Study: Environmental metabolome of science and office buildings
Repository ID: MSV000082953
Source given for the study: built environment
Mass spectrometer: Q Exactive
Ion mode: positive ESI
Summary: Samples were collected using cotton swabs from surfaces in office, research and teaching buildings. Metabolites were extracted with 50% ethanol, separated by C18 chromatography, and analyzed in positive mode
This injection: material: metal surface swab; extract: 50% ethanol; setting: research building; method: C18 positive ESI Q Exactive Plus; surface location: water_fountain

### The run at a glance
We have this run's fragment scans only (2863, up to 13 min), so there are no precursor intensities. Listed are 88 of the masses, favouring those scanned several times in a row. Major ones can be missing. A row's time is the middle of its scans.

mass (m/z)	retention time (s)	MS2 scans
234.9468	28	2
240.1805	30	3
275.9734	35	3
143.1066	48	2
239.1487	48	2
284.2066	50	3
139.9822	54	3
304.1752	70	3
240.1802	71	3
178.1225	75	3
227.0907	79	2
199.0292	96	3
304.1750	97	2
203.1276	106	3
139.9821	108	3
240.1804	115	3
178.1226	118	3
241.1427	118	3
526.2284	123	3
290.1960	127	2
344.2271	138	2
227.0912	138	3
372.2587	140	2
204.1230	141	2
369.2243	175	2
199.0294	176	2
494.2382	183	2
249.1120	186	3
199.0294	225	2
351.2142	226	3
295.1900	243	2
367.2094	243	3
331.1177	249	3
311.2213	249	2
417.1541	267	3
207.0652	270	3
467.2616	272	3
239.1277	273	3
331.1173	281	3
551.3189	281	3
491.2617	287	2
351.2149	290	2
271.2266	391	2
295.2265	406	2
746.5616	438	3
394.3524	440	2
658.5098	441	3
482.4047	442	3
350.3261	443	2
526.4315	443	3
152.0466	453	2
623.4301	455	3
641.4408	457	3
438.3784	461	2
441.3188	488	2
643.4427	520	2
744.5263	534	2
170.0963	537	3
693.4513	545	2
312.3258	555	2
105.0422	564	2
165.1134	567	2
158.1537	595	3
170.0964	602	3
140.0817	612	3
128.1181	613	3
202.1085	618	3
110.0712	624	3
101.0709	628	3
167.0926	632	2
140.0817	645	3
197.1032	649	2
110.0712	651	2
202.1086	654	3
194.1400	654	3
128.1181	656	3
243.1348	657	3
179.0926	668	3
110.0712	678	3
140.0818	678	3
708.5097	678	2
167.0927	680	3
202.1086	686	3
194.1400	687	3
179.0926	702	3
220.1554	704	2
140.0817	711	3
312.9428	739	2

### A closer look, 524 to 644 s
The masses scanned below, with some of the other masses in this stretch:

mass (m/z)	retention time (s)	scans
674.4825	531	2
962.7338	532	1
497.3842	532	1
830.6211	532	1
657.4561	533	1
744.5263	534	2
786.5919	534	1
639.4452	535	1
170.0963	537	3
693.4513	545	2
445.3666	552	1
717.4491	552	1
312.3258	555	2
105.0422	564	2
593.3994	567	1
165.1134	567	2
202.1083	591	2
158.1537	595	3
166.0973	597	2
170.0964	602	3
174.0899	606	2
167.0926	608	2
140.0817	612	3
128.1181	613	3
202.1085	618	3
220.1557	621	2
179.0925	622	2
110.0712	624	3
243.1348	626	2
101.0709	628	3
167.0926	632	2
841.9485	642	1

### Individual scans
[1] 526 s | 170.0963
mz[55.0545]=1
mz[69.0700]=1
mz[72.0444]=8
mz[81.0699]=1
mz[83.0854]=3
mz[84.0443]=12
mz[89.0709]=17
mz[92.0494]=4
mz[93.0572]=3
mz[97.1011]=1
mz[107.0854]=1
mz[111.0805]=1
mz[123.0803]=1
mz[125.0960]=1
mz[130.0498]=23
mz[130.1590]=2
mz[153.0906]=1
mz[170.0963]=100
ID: Composition C12H12N+; not identified further.

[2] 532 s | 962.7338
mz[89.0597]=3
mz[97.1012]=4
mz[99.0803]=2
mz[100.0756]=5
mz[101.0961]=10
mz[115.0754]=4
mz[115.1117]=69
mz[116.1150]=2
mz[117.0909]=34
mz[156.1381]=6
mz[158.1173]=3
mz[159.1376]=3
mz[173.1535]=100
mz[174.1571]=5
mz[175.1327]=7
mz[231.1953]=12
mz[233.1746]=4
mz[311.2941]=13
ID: Tentative composition C49H104NO16+. (p = 0.50).
Peak assignments: 311.2941: C20H39O2+; 233.1746: C12H25O4+; 231.1953: C13H27O3+; 175.1327: C9H19O3+; 173.1535: C10H21O2+; 156.1381: C9H18NO+; 117.0909: C6H13O2+; 115.1117: C7H15O+; 115.0754: C6H11O2+; 101.0961: C6H13O+; 97.1012: C7H13+
Candidates for C49H100O16 [M+NH4]+, with the chance of each: 13% CCCCOCC(C)OCC(C)OCC(C)OCC(C)OCC(C)OCC(C)OCC(C)OCC(C)OCC(C)OCC(C)OCC(C)OCC(C)OCC(C)OCC(C)OCC(C)O (in silico); 87% not listed

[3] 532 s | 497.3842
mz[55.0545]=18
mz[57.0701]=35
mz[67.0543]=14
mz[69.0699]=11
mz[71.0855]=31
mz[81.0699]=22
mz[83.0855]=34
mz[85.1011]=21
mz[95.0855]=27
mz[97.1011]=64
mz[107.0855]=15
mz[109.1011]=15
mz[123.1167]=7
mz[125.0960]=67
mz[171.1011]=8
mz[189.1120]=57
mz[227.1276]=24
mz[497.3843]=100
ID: Formula candidates: C29H53O6+ 0.75. Top candidate: [M+H]+ of C29H52O6. Assuming C29H53O6+: assigned ions: 227.1276 C12H19O4+, 189.1120 C9H17O4+, 171.1011 C9H15O3+, 123.1167 C9H15+, 109.1011 C8H13+, 107.0855 C8H11+, 97.1011 C7H13+, 95.0855 C7H11+, 85.1011 C6H13+, 83.0855 C6H11+, 81.0699 C6H9+, 71.0855 C5H11+, 69.0699 C5H9+, 67.0543 C5H7+, 57.0701 C4H9+, 55.0545 C4H7+.

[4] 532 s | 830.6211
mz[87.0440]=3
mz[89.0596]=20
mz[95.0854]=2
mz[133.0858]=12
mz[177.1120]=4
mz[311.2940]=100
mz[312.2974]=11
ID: Likely CCCCCCCCCCCCCCCCCC(=O)OCCOCCOCCOCCOCCOCCOCCOCCOCCOCCOCCOCCO or a close isomer (C42H84O14, [M+NH4]+). (p = 0.73).
Peak assignments: 311.2940: C20H39O2+; 133.0858: C6H13O3+; 89.0596: C4H9O2+

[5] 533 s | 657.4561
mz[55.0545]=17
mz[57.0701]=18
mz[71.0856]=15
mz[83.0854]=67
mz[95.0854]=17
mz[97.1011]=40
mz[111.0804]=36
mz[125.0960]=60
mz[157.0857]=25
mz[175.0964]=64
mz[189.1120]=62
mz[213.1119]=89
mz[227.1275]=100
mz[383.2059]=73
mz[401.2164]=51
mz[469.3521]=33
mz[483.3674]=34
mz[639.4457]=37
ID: Tentative composition C36H65O10+.
Peak assignments: 639.4457: C36H63O9+ loss of H2O; 483.3674: C28H51O6+; 469.3521: C27H49O6+; 401.2164: C20H33O8+; 383.2059: C20H31O7+; 227.1275: C12H19O4+; 213.1119: C11H17O4+; 189.1120: C9H17O4+; 175.0964: C8H15O4+; 157.0857: C8H13O3+; 111.0804: C7H11O+; 97.1011: C7H13+; 95.0854: C7H11+; 83.0854: C6H11+; 71.0856: C5H11+; 57.0701: C4H9+; 55.0545: C4H7+

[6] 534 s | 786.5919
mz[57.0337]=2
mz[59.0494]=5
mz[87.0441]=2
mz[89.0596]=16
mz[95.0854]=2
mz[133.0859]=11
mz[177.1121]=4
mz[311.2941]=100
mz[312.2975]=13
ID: [M+NH4]+ of C40H80O13; a weak lead is CCCCCCCCCCCCCCCCCC(=O)OCCOCCOCCOCCOCCOCCOCCOCCOCCOCCOCCO or something close to it. (p = 0.68).
Peak assignments: 311.2941: C20H39O2+; 133.0859: C6H13O3+; 89.0596: C4H9O2+; 59.0494: C3H7O+

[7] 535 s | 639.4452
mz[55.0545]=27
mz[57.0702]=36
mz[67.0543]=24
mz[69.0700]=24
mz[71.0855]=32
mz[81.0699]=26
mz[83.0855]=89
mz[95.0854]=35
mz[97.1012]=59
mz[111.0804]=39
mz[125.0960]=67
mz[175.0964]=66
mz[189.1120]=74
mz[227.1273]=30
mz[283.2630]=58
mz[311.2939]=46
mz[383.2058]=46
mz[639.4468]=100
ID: Tentative composition C36H63O9+.
Peak assignments: 639.4468: precursor; 383.2058: C20H31O7+; 311.2939: C20H39O2+; 283.2630: C18H35O2+; 227.1273: C12H19O4+; 189.1120: C9H17O4+; 175.0964: C8H15O4+; 111.0804: C7H11O+; 97.1012: C7H13+; 95.0854: C7H11+; 83.0855: C6H11+; 81.0699: C6H9+; 71.0855: C5H11+; 69.0700: C5H9+; 67.0543: C5H7+; 57.0702: C4H9+; 55.0545: C4H7+

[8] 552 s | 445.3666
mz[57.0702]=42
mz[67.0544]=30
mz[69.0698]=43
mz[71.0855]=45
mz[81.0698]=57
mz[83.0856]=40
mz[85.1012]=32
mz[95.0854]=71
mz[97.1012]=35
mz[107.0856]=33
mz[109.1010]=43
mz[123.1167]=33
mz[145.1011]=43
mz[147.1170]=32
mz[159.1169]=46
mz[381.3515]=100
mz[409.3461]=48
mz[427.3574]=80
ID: Level 3: related to the [M+H]+ ion of Cholestan-3-One, CC(C)CCCC(C)C1CCC2C3CCC4CC(=O)CCC4(C)C3CCC12C, with +C2H2O2 (+58.0055 Da). (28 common, 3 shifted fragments) That gives C29H48O3 ([M+H]+). The scaffold is a hypothesis.
Peak assignments: 159.1169: C12H15+; 147.1170: C11H15+; 145.1011: C11H13+; 123.1167: C9H15+; 109.1010: C8H13+; 107.0856: C8H11+; 97.1012: C7H13+; 95.0854: C7H11+; 85.1012: C6H13+; 83.0856: C6H11+; 81.0698: C6H9+; 71.0855: C5H11+; 69.0698: C5H9+; 67.0544: C5H7+; 57.0702: C4H9+

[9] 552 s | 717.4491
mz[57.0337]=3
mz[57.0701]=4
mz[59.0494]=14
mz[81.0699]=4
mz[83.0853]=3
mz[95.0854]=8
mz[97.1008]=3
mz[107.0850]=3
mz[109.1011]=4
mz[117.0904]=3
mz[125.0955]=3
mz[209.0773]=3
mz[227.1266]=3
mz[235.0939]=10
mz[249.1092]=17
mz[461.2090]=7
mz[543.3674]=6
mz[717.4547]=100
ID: Fragments with one fitting formula: 109.1011 C8H13+, 107.0850 C8H11+, 97.1008 C7H13+, 95.0854 C7H11+, 83.0853 C6H11+, 81.0699 C6H9+, 59.0494 C3H7O+, 57.0701 C4H9+, 57.0337 C3H5O+.

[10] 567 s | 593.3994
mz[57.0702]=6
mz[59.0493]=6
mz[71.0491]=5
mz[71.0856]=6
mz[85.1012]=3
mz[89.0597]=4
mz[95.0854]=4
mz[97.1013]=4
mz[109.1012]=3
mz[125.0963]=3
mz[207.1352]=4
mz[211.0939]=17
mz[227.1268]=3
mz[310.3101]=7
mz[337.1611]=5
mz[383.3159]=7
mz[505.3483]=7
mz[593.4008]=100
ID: Fragments with one fitting formula: 109.1012 C8H13+, 97.1013 C7H13+, 95.0854 C7H11+, 89.0597 C4H9O2+, 85.1012 C6H13+, 71.0856 C5H11+, 71.0491 C4H7O+, 59.0493 C3H7O+, 57.0702 C4H9+. Possible markers: 89.0597 (polyethylene glycol unit).

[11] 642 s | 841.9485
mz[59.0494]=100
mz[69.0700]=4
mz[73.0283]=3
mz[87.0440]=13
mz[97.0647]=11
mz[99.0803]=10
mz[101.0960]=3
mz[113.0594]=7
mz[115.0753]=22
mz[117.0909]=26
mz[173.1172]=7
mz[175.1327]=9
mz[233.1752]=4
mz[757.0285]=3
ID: Fragments with one fitting formula: 173.1172 C9H17O3+, 117.0909 C6H13O2+, 115.0753 C6H11O2+, 113.0594 C6H9O2+, 99.0803 C6H11O+, 97.0647 C6H9O+, 87.0440 C4H7O2+, 59.0494 C3H7O+.

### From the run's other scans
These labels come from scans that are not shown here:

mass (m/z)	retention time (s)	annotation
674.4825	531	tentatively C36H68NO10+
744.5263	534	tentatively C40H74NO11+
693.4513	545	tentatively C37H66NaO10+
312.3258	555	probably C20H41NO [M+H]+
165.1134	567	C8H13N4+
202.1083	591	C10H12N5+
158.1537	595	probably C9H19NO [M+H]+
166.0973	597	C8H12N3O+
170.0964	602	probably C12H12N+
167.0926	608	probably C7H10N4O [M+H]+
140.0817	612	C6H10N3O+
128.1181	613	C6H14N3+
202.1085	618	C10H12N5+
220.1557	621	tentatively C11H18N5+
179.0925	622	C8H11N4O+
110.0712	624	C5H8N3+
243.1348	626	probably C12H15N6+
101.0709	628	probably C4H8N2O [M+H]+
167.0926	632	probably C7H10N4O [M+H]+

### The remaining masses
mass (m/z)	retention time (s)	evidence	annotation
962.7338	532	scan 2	tentatively C49H104NO16+
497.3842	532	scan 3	unknown
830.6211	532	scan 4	likely CCCCCCCCCCCCCCCCCC(=O)OCCOCCOCCOCCOCCOCCOCCOCCOCCOCCOCCOCCO or an isomer, C42H84O14 [M+NH4]+, usually a lab contaminant
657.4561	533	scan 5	tentatively C36H65O10+
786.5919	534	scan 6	tentatively CCCCCCCCCCCCCCCCCC(=O)OCCOCCOCCOCCOCCOCCOCCOCCOCCOCCOCCO or an isomer, C40H80O13 [M+NH4]+, usually a lab contaminant
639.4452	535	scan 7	tentatively C36H63O9+
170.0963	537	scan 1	probably C12H12N+
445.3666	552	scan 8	probably C29H48O3 [M+H]+
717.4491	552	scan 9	unknown
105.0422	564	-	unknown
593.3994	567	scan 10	unknown
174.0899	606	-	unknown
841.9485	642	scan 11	unknown